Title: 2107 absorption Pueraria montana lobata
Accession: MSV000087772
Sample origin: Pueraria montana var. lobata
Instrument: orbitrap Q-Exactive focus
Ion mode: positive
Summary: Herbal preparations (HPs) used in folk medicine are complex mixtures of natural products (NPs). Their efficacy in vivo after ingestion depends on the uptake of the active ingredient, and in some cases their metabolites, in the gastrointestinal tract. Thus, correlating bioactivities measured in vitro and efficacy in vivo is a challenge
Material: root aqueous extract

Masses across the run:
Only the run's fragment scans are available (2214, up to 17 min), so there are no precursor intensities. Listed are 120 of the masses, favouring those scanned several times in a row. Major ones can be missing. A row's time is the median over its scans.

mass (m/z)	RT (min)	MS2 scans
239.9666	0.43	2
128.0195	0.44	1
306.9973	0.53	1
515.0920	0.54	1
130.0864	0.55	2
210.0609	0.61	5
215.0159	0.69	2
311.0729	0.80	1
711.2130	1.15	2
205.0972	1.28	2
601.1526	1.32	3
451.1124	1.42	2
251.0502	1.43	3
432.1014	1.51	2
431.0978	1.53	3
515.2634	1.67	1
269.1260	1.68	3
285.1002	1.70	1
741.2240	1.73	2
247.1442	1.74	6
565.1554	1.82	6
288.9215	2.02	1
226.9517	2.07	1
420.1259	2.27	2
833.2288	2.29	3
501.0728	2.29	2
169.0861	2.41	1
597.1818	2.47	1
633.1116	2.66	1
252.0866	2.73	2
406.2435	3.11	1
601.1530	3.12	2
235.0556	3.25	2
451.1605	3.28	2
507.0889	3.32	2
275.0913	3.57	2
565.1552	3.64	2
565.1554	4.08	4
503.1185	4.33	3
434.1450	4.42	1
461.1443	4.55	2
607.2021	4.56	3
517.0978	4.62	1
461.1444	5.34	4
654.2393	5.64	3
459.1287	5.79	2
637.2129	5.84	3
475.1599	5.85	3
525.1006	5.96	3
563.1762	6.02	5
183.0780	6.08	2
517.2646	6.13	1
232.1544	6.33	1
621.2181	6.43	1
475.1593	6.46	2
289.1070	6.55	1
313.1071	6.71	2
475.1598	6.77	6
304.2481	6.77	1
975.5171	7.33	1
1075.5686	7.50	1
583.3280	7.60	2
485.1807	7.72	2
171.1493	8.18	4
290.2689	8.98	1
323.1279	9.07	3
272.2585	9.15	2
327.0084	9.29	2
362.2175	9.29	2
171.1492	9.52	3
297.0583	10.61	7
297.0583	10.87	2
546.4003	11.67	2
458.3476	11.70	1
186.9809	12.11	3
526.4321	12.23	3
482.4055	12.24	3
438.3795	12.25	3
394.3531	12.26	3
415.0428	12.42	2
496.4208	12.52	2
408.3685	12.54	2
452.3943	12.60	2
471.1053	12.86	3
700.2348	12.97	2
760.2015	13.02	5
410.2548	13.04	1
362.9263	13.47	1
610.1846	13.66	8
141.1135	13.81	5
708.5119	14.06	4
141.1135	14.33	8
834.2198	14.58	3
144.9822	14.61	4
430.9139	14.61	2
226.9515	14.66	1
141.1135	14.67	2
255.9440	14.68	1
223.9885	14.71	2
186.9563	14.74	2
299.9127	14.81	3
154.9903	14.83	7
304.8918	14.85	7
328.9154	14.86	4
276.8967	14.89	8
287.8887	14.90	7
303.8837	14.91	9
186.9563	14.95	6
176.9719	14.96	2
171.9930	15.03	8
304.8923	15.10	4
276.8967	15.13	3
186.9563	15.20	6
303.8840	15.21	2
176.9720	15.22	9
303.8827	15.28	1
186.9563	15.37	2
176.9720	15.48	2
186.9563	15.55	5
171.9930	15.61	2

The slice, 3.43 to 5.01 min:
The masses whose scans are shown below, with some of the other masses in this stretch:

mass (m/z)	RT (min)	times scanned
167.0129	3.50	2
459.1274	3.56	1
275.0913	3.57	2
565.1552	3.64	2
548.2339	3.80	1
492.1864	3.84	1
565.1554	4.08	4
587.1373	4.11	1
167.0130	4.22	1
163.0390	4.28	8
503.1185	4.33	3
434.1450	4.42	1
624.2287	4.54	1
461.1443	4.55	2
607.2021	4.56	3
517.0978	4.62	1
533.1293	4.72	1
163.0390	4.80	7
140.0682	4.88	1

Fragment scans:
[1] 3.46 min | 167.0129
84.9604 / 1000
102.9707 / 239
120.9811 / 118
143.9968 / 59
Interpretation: Likely inorganic or metal-containing ion. Confidence 0.80.

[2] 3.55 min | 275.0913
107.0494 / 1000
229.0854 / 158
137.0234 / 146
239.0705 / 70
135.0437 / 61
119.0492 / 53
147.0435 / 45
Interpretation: [M+H]+ of C15H14O5; a weak lead is 4,2',4',alpha-Tetrahydroxydihydrochalcone, O=C(c1ccc(O)cc1O)C(O)Cc1ccc(O)cc1 or something close to it. Confidence 0.51.
Structure candidates for C15H14O5 [M+H]+, most likely first: 4,2',4',alpha-Tetrahydroxydihydrochalcone, O=C(c1ccc(O)cc1O)C(O)Cc1ccc(O)cc1 (0.35) | not listed (0.65)
Peak assignments: 239.0705 C15H11O3+ loss of 2 H2O | 229.0854 C14H13O3+ loss of CH2O2 | 147.0435 C9H7O2+ | 137.0234 C7H5O3+ | 135.0437 C8H7O2+ | 119.0492 C8H7O+ | 107.0494 C7H7O+

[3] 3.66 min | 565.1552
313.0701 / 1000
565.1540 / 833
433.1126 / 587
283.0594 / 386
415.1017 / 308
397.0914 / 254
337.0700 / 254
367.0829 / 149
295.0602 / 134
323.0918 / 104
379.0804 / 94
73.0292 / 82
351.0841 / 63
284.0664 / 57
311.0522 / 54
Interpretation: Likely formula C26H28O14 ([M+H]+, ion C26H29O14+). Confidence 0.98.
Structure candidates for C26H28O14 [M+H]+, most likely first: O=c1cc(-c2ccc(O)cc2)oc2c(C3OC(CO)C(O)C(O)C3OC3OCC(O)C(O)C3O)c(O)cc(O)c12 (0.17) | Isovitexin 2''-O-arabinoside, O=c1cc(-c2ccc(O)cc2)oc2cc(O)c(C3OC(CO)C(O)C(O)C3OC3OCC(O)C(O)C3O)c(O)c12 (0.13) | not listed (0.70)
Peak assignments: 565.1540 precursor | 433.1126 C21H21O10+ | 415.1017 C21H19O9+ | 397.0914 C21H17O8+ | 337.0700 C19H13O6+ | 323.0918 C19H15O5+ | 313.0701 C17H13O6+ | 295.0602 C17H11O5+ | 283.0594 C16H11O5+ | 73.0292 C3H5O2+

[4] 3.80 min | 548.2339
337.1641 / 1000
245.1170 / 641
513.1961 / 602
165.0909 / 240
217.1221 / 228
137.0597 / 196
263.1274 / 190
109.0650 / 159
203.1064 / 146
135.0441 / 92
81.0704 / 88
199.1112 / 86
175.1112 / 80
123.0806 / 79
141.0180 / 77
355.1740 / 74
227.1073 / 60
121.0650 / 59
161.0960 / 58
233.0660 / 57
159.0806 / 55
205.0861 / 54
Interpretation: Likely formula C24H34O13 ([M+NH4]+, ion C24H38NO13+). Confidence 0.73.
Peak assignments: 513.1961 C24H33O12+ loss of H2O + NH3 | 337.1641 C18H25O6+ | 263.1274 C15H19O4+ | 245.1170 C15H17O3+ | 233.0660 C9H13O7+ | 227.1073 C15H15O2+ | 217.1221 C14H17O2+ | 205.0861 C12H13O3+ | 203.1064 C13H15O2+ | 199.1112 C14H15O+ | 175.1112 C12H15O+ | 165.0909 C10H13O2+ | 161.0960 C11H13O+ | 159.0806 C11H11O+ | 141.0180 C6H5O4+ | 137.0597 C8H9O2+ | 135.0441 C8H7O2+ | 123.0806 C8H11O+ | 121.0650 C8H9O+ | 109.0650 C7H9O+ | 81.0704 C6H9+

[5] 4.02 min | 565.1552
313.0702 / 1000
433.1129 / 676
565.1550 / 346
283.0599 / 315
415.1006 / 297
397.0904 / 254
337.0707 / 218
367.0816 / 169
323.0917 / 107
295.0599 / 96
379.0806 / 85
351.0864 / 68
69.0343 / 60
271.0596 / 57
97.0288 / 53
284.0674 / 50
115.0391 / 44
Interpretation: Likely formula C26H28O14 ([M+H]+, ion C26H29O14+). Confidence 0.98.
Structure candidates for C26H28O14 [M+H]+, most likely first: O=c1cc(-c2ccc(O)cc2)oc2c(C3OC(CO)C(O)C(O)C3OC3OCC(O)C(O)C3O)c(O)cc(O)c12 (0.18) | Isovitexin 2''-O-arabinoside, O=c1cc(-c2ccc(O)cc2)oc2cc(O)c(C3OC(CO)C(O)C(O)C3OC3OCC(O)C(O)C3O)c(O)c12 (0.13) | not listed (0.69)
Peak assignments: 565.1550 precursor | 433.1129 C21H21O10+ | 367.0816 C20H15O7+ | 351.0864 C20H15O6+ | 337.0707 C19H13O6+ | 323.0917 C19H15O5+ | 313.0702 C17H13O6+ | 295.0599 C17H11O5+ | 283.0599 C16H11O5+ | 271.0596 C15H11O5+ | 115.0391 C5H7O3+ | 97.0288 C5H5O2+ | 69.0343 C4H5O+

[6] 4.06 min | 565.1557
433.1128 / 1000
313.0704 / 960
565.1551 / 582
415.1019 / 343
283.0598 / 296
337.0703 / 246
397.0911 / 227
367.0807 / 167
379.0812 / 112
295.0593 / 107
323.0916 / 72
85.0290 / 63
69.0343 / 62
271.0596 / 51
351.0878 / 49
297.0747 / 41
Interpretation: Likely formula C26H28O14 ([M+H]+, ion C26H29O14+). Confidence 0.98.
Structure candidates for C26H28O14 [M+H]+, most likely first: O=c1cc(-c2ccc(O)cc2)oc2c(C3OC(CO)C(O)C(O)C3OC3OCC(O)C(O)C3O)c(O)cc(O)c12 (0.18) | Isovitexin 2''-O-arabinoside, O=c1cc(-c2ccc(O)cc2)oc2cc(O)c(C3OC(CO)C(O)C(O)C3OC3OCC(O)C(O)C3O)c(O)c12 (0.13) | not listed (0.69)
Peak assignments: 565.1551 precursor | 433.1128 C21H21O10+ | 415.1019 C21H19O9+ | 397.0911 C21H17O8+ | 367.0807 C20H15O7+ | 337.0703 C19H13O6+ | 323.0916 C19H15O5+ | 313.0704 C17H13O6+ | 295.0593 C17H11O5+ | 283.0598 C16H11O5+ | 271.0596 C15H11O5+ | 85.0290 C4H5O2+ | 69.0343 C4H5O+

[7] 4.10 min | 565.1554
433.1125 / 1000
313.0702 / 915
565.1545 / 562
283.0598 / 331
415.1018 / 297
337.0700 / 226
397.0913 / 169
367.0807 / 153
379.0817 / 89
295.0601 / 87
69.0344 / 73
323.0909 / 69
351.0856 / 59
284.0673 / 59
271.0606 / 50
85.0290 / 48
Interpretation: Likely formula C26H28O14 ([M+H]+, ion C26H29O14+). Confidence 0.98.
Structure candidates for C26H28O14 [M+H]+, most likely first: O=c1cc(-c2ccc(O)cc2)oc2c(C3OC(CO)C(O)C(O)C3OC3OCC(O)C(O)C3O)c(O)cc(O)c12 (0.18) | Isovitexin 2''-O-arabinoside, O=c1cc(-c2ccc(O)cc2)oc2cc(O)c(C3OC(CO)C(O)C(O)C3OC3OCC(O)C(O)C3O)c(O)c12 (0.13) | not listed (0.69)
Peak assignments: 565.1545 precursor | 433.1125 C21H21O10+ | 415.1018 C21H19O9+ | 397.0913 C21H17O8+ | 367.0807 C20H15O7+ | 351.0856 C20H15O6+ | 337.0700 C19H13O6+ | 323.0909 C19H15O5+ | 313.0702 C17H13O6+ | 295.0601 C17H11O5+ | 283.0598 C16H11O5+ | 271.0606 C15H11O5+ | 85.0290 C4H5O2+ | 69.0344 C4H5O+

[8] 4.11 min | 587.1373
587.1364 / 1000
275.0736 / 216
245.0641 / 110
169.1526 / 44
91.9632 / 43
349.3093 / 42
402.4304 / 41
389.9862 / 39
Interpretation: Appears at about the same time as scan 5, and the two masses fit one molecule, C26H28O14, as [M+H]+ there and [M+Na]+ here. The ion is then C26H28NaO14+.
Structure candidates for C26H28O14 [M+Na]+, most likely first: O=c1cc(-c2ccc(OC3OC(CO)C(OC4OC(CO)C(O)C4O)C(O)C3O)cc2)oc2cc(O)cc(O)c12 (0.09) | Apigenin 6-C-glucosyl-O-arabinoside, O=c1cc(-c2ccc(O)cc2)oc2cc(O)c(C3OC(COC4OC(CO)C(O)C4O)C(O)C(O)C3O)c(O)c12 (0.05) | O=c1cc(-c2ccc(O)cc2)oc2cc(OC3OC(COC4OC(CO)C(O)C4O)C(O)C(O)C3O)cc(O)c12 (0.04) | not listed (0.82)
Peak assignments: 587.1364 precursor | 275.0736 C9H16NaO8+ | 245.0641 C8H14NaO7+

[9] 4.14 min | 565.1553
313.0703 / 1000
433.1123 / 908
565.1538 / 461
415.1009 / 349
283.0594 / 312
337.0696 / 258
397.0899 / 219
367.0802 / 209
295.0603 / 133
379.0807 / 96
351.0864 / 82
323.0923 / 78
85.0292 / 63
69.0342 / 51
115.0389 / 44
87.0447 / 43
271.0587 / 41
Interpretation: Likely formula C26H28O14 ([M+H]+, ion C26H29O14+). Confidence 0.98.
Structure candidates for C26H28O14 [M+H]+, most likely first: O=c1cc(-c2ccc(O)cc2)oc2c(C3OC(CO)C(O)C(O)C3OC3OCC(O)C(O)C3O)c(O)cc(O)c12 (0.18) | Isovitexin 2''-O-arabinoside, O=c1cc(-c2ccc(O)cc2)oc2cc(O)c(C3OC(CO)C(O)C(O)C3OC3OCC(O)C(O)C3O)c(O)c12 (0.13) | not listed (0.69)
Peak assignments: 565.1538 precursor | 433.1123 C21H21O10+ | 367.0802 C20H15O7+ | 351.0864 C20H15O6+ | 323.0923 C19H15O5+ | 313.0703 C17H13O6+ | 295.0603 C17H11O5+ | 283.0594 C16H11O5+ | 115.0389 C5H7O3+ | 87.0447 C4H7O2+ | 85.0292 C4H5O2+ | 69.0342 C4H5O+

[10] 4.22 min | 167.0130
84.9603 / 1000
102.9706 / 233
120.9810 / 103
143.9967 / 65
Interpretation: Likely inorganic or metal-containing ion. Confidence 0.80.

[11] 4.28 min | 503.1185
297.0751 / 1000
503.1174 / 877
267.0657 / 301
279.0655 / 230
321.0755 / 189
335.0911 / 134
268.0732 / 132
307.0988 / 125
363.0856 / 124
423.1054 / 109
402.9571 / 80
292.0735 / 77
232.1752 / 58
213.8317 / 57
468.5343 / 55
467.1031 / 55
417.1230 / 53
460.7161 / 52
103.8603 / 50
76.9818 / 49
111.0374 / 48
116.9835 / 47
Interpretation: Likely formula C24H22O12 ([M+H]+, ion C24H23O12+). Confidence 0.93.
Structure candidates for C24H22O12 [M+H]+, most likely first: O=C(O)CC(=O)OCC1OC(c2c(O)ccc3c(=O)c(-c4ccc(O)cc4)coc23)C(O)C(O)C1O (0.53) | not listed (0.47)
Peak assignments: 503.1174 precursor | 363.0856 C21H15O6+ | 335.0911 C20H15O5+ | 321.0755 C19H13O5+ | 297.0751 C17H13O5+ | 279.0655 C17H11O4+ | 268.0732 C16H12O4+• | 267.0657 C16H11O4+

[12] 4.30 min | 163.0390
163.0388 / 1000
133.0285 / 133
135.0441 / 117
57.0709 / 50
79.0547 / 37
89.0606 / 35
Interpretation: Likely formula C9H6O3 ([M+H]+, ion C9H7O3+). Confidence 0.94.
Structure candidates, most likely first: 4-Methylphthalic anhydride, Cc1ccc2c(c1)C(=O)OC2=O as [M+H]+ (0.43) | 3-methyl-1-benzofuran-2,6-dione, CC1=C2C=CC(=O)C=C2OC1=O as [M+H]+ (0.12) | 3-hydroxy-4-methoxy-3H-2-benzofuran-1-one, COc1cccc2c1C(O)OC2=O as [M+H-H2O]+ (0.05) | not listed (0.40)
Peak assignments: 163.0388 precursor | 135.0441 C8H7O2+ loss of CO | 133.0285 C8H5O2+ loss of CH2O | 79.0547 C6H7+ loss of C3O3

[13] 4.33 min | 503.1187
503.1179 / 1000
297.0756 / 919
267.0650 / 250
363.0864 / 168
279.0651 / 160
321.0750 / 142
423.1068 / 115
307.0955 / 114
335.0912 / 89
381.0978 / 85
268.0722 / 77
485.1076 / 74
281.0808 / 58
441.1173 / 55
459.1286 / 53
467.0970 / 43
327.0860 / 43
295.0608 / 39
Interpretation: Tentatively O=C(O)CC(=O)OCC1OC(c2c(O)ccc3c(=O)c(-c4ccc(O)cc4)coc23)C(O)C(O)C1O (C24H22O12, [M+H]+). Confidence 0.51.
Structure candidates for C24H22O12 [M+H]+, most likely first: O=C(O)CC(=O)OCC1OC(c2c(O)ccc3c(=O)c(-c4ccc(O)cc4)coc23)C(O)C(O)C1O (0.51) | not listed (0.49)
Peak assignments: 503.1179 precursor | 485.1076 C24H21O11+ loss of H2O | 467.0970 C24H19O10+ loss of 2 H2O | 459.1286 C23H23O10+ loss of CO2 | 441.1173 C23H21O9+ loss of CH2O3 | 423.1068 C23H19O8+ loss of CH4O4 | 381.0978 C21H17O7+ | 363.0864 C21H15O6+ | 335.0912 C20H15O5+ | 327.0860 C18H15O6+ | 321.0750 C19H13O5+ | 297.0756 C17H13O5+ | 295.0608 C17H11O5+ | 281.0808 C17H13O4+ | 279.0651 C17H11O4+ | 267.0650 C16H11O4+

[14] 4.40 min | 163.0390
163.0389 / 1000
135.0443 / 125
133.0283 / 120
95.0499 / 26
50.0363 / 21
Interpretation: Likely formula C9H6O3 ([M+H]+, ion C9H7O3+). Confidence 0.92.
Structure candidates, most likely first: 4-Methylphthalic anhydride, Cc1ccc2c(c1)C(=O)OC2=O as [M+H]+ (0.43) | 3-hydroxy-4-methoxy-3H-2-benzofuran-1-one, COc1cccc2c1C(O)OC2=O as [M+H-H2O]+ (0.07) | not listed (0.50)
Peak assignments: 163.0389 precursor | 135.0443 C8H7O2+ loss of CO | 133.0283 C8H5O2+ loss of CH2O

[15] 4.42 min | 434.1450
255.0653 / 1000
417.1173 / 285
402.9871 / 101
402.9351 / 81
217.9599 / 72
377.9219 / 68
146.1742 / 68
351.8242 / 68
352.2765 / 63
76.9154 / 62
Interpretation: Likely formula C21H20O9 ([M+NH4]+, ion C21H24NO9+). Confidence 0.95.
Structure candidates for C21H20O9 [M+NH4]+, most likely first: Daidzin, O=c1c(-c2ccc(O)cc2)coc2cc(OC3OC(CO)C(O)C(O)C3O)ccc12 (0.32) | not listed (0.68)
Peak assignments: 417.1173 C21H21O9+ loss of NH3 | 255.0653 C15H11O4+

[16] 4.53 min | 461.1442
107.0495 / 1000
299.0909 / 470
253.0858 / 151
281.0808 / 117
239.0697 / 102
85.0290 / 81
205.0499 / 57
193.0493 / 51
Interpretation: Composition C23H25O10+; not identified further. Confidence 0.99.
Peak assignments: 299.0909 C17H15O5+ | 281.0808 C17H13O4+ | 253.0858 C16H13O3+ | 239.0697 C15H11O3+ | 205.0499 C11H9O4+ | 193.0493 C10H9O4+ | 107.0495 C7H7O+ | 85.0290 C4H5O2+

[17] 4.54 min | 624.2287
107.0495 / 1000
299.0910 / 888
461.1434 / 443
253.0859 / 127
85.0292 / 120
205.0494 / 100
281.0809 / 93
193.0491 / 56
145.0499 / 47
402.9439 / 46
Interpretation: Likely formula C29H34O14 ([M+NH4]+, ion C29H38NO14+). Confidence 0.99.
Structure candidates for C29H34O14 [M+NH4]+, most likely first: CC1OC(OCC2OC(Oc3cc(O)ccc3C3=CC(=O)OC3Cc3ccc(O)cc3)C(O)C(O)C2O)C(O)C(O)C1O (0.13) | not listed (0.87)
Peak assignments: 461.1434 C23H25O10+ | 299.0910 C17H15O5+ | 281.0809 C17H13O4+ | 253.0859 C16H13O3+ | 205.0494 C11H9O4+ | 193.0491 C10H9O4+ | 145.0499 C6H9O4+ | 107.0495 C7H7O+ | 85.0292 C4H5O2+

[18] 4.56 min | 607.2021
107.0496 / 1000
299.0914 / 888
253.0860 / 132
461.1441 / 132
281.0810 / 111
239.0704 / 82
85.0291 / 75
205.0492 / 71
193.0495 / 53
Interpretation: Appears at about the same time as scan 17, and the two masses fit one molecule, C29H34O14, as [M+NH4]+ there and [M+H]+ here. [M+H]+ of C29H34O14; a weak lead is CC1OC(OCC2OC(Oc3cc(O)ccc3C3=CC(=O)OC3Cc3ccc(O)cc3)C(O)C(O)C2O)C(O)C(O)C1O or something close to it. Confidence 0.51.
Peak assignments: 461.1441 C23H25O10+ | 299.0914 C17H15O5+ | 281.0810 C17H13O4+ | 253.0860 C16H13O3+ | 239.0704 C15H11O3+ | 205.0492 C11H9O4+ | 193.0495 C10H9O4+ | 107.0496 C7H7O+ | 85.0291 C4H5O2+

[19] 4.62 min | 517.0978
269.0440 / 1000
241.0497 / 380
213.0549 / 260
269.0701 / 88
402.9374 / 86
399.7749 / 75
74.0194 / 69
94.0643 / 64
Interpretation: Ranked ion formulas (unconfirmed): C24H21O13+ 0.78. Under C24H21O13+: fragment formulas: 269.0440 C15H9O5+, 241.0497 C14H9O4+, 213.0549 C13H9O3+.

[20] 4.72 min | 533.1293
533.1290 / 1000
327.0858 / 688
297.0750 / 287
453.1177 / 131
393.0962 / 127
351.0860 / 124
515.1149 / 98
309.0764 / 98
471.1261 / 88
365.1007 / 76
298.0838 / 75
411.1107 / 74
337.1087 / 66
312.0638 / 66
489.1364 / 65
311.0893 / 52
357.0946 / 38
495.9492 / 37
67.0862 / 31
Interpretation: [M+H]+ of C25H24O13; a weak lead is COc1ccc(-c2cc(=O)c3c(O)c(C4OC(COC(=O)CC(=O)O)C(O)C(O)C4O)c(O)cc3o2)cc1 or something close to it. Confidence 0.52.
Structure candidates for C25H24O13 [M+H]+, most likely first: COc1ccc(-c2cc(=O)c3c(O)c(C4OC(COC(=O)CC(=O)O)C(O)C(O)C4O)c(O)cc3o2)cc1 (0.10) | COc1cc2oc(-c3ccc(O)cc3)cc(=O)c2c(O)c1C1OC(COC(=O)CC(=O)O)C(O)C(O)C1O (0.03) | not listed (0.87)
Peak assignments: 533.1290 precursor | 453.1177 C24H21O9+ loss of CH4O4 | 393.0962 C22H17O7+ | 351.0860 C20H15O6+ | 327.0858 C18H15O6+ | 309.0764 C18H13O5+ | 298.0838 C17H14O5+• | 297.0750 C17H13O5+

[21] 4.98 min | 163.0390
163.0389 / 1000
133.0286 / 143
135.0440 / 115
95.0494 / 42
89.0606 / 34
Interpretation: Likely formula C9H6O3 ([M+H]+, ion C9H7O3+). Confidence 0.93.
Structure candidates, most likely first: 4-Methylphthalic anhydride, Cc1ccc2c(c1)C(=O)OC2=O as [M+H]+ (0.49) | 3-hydroxy-4-methoxy-3H-2-benzofuran-1-one, COc1cccc2c1C(O)OC2=O as [M+H-H2O]+ (0.10) | not listed (0.41)
Peak assignments: 163.0389 precursor | 135.0440 C8H7O2+ loss of CO | 133.0286 C8H5O2+ loss of CH2O

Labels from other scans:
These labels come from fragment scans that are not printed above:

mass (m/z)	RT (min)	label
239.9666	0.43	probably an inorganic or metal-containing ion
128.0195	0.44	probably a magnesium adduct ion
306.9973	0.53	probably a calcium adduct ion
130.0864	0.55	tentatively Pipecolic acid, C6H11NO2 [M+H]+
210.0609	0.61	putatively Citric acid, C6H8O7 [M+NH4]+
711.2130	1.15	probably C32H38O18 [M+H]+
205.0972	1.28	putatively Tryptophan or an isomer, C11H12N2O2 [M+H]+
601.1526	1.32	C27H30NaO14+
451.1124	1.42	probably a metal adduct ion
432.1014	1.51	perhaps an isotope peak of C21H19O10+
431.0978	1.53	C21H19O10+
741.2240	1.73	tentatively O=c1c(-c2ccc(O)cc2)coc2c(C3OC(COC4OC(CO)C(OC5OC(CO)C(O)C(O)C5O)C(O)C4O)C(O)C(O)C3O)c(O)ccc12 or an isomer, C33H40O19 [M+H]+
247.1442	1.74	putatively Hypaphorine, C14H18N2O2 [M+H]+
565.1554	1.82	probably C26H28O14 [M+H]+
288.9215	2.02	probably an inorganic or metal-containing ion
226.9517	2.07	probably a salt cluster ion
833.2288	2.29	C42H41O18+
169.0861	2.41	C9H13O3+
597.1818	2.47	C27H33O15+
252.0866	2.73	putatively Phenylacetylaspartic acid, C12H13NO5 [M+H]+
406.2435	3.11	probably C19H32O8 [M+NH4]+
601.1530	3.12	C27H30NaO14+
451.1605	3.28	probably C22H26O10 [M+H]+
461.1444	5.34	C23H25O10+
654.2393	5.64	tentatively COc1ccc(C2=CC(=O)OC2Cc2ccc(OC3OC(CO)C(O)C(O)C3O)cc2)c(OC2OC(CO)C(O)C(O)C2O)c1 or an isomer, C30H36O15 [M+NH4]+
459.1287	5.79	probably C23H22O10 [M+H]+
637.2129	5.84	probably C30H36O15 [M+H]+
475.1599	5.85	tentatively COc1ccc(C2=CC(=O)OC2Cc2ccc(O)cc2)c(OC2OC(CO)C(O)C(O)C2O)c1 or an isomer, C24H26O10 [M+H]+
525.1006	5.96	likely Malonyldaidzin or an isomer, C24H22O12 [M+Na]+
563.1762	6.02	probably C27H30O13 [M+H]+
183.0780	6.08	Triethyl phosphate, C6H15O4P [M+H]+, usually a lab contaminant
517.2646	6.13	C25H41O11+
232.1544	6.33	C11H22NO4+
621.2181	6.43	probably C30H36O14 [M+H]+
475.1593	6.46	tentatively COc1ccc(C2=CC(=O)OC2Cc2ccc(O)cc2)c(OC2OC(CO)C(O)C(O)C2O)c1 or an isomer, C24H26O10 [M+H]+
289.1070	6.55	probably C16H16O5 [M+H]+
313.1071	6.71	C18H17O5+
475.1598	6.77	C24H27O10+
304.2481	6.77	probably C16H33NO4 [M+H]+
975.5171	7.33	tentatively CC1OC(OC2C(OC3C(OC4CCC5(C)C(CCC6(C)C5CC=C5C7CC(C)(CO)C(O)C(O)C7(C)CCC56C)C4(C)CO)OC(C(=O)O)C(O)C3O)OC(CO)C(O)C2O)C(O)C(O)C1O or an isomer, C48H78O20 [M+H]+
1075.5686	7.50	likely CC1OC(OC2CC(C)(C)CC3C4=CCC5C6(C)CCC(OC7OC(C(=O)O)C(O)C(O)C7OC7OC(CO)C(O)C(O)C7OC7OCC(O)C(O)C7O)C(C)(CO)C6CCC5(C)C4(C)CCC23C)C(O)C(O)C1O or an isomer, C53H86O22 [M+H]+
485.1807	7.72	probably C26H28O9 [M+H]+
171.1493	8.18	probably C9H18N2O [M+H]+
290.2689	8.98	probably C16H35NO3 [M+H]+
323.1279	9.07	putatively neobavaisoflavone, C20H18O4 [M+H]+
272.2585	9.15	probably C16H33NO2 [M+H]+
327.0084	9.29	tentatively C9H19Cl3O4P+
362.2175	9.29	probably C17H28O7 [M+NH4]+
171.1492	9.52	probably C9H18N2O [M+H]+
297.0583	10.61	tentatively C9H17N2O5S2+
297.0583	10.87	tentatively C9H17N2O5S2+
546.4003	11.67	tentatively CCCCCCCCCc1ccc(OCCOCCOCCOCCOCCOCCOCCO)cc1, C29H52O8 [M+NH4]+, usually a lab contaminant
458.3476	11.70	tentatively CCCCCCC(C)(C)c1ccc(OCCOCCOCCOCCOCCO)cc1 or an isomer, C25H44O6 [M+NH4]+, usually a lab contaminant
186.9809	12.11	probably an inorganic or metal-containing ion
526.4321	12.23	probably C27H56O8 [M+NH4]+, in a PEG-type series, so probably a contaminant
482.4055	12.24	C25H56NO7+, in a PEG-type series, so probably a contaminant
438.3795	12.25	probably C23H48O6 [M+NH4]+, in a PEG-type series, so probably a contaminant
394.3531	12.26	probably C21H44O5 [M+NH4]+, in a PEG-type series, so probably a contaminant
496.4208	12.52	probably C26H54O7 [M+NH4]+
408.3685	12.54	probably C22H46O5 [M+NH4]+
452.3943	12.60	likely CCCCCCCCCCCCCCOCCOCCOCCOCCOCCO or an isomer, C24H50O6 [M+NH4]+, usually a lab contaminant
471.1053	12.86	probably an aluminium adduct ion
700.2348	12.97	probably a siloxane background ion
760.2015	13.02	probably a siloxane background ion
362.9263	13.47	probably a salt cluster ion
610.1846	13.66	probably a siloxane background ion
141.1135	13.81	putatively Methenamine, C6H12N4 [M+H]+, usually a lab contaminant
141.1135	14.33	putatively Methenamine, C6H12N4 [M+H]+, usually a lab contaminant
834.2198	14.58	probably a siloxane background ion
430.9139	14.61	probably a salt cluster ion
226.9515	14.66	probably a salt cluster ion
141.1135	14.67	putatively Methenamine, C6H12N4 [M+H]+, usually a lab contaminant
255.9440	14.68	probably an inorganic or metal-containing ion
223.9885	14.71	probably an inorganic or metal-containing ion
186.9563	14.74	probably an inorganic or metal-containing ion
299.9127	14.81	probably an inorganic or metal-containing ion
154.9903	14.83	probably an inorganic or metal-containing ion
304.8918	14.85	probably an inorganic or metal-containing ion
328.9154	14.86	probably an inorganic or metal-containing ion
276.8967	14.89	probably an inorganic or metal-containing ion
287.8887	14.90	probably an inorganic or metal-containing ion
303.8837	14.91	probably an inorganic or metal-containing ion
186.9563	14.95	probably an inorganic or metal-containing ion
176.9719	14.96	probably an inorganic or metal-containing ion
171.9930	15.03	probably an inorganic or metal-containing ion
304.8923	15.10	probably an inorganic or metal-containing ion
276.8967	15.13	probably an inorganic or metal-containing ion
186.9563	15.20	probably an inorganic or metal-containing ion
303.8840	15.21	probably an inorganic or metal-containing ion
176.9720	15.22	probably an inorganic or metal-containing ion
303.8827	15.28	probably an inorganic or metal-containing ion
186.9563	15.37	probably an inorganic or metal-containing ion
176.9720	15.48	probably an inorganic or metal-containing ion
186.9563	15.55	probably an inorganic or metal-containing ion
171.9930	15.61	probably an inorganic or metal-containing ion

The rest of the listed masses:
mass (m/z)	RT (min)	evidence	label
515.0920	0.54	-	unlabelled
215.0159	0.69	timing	probably [M+Na]+ of the molecule that gives 210.0609 (putatively Citric acid)
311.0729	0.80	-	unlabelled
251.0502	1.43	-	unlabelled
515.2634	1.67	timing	probably [2M+Na]+ of the molecule that gives 247.1442 (putatively Hypaphorine)
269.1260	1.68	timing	probably [M+Na]+ of the molecule that gives 247.1442 (putatively Hypaphorine)
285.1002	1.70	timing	probably [M+K]+ of the molecule that gives 247.1442 (putatively Hypaphorine)
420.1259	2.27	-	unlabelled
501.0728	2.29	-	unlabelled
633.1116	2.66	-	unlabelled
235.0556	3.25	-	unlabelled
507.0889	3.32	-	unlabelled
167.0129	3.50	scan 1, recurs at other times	probably an inorganic or metal-containing ion (perhaps background, or a peak's tail)
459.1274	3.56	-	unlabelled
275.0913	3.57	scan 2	tentatively 4,2',4',alpha-Tetrahydroxydihydrochalcone or an isomer, C15H14O5 [M+H]+
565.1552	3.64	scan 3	probably C26H28O14 [M+H]+
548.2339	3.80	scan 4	probably C24H34O13 [M+NH4]+
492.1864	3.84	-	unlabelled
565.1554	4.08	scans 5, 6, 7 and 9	probably C26H28O14 [M+H]+
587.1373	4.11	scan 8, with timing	probably [M+Na]+ of the molecule that gives 565.1554 (C26H28O14)
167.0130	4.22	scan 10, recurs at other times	probably an inorganic or metal-containing ion (perhaps background, or a peak's tail)
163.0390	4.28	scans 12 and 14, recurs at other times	probably C9H6O3 [M+H]+ (perhaps background, or a peak's tail)
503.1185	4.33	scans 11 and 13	tentatively O=C(O)CC(=O)OCC1OC(c2c(O)ccc3c(=O)c(-c4ccc(O)cc4)coc23)C(O)C(O)C1O, C24H22O12 [M+H]+
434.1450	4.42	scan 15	probably C21H20O9 [M+NH4]+
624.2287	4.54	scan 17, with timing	probably [M+NH4]+ of the molecule that gives 607.2021 (C29H34O14)
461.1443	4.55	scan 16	C23H25O10+
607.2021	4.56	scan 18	tentatively CC1OC(OCC2OC(Oc3cc(O)ccc3C3=CC(=O)OC3Cc3ccc(O)cc3)C(O)C(O)C2O)C(O)C(O)C1O or an isomer, C29H34O14 [M+H]+
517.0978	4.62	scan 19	unlabelled
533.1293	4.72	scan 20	tentatively COc1ccc(-c2cc(=O)c3c(O)c(C4OC(COC(=O)CC(=O)O)C(O)C(O)C4O)c(O)cc3o2)cc1 or an isomer, C25H24O13 [M+H]+
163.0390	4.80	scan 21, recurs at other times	probably C9H6O3 [M+H]+ (perhaps background, or a peak's tail)
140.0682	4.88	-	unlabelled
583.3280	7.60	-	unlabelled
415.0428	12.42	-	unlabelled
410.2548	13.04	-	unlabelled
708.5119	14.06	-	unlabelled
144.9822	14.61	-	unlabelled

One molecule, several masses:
- At 0.61 min, 2 masses probably come from one molecule, putatively Citric acid (C6H8O7): 210.0609 [M+NH4]+ and 215.0159 [M+Na]+.
- At 1.74 min, 4 masses probably come from one molecule, putatively Hypaphorine (C14H18N2O2): 247.1442 [M+H]+, 269.1260 [M+Na]+, 285.1002 [M+K]+ and 515.2634 [2M+Na]+.
- At 4.08 min, 2 masses probably come from one molecule, C26H28O14: 565.1554 [M+H]+ and 587.1373 [M+Na]+.
- At 4.56 min, 2 masses probably come from one molecule, tentatively CC1OC(OCC2OC(Oc3cc(O)ccc3C3=CC(=O)OC3Cc3ccc(O)cc3)C(O)C(O)C2O)C(O)C(O)C1O or an isomer (C29H34O14): 607.2021 [M+H]+ and 624.2287 [M+NH4]+.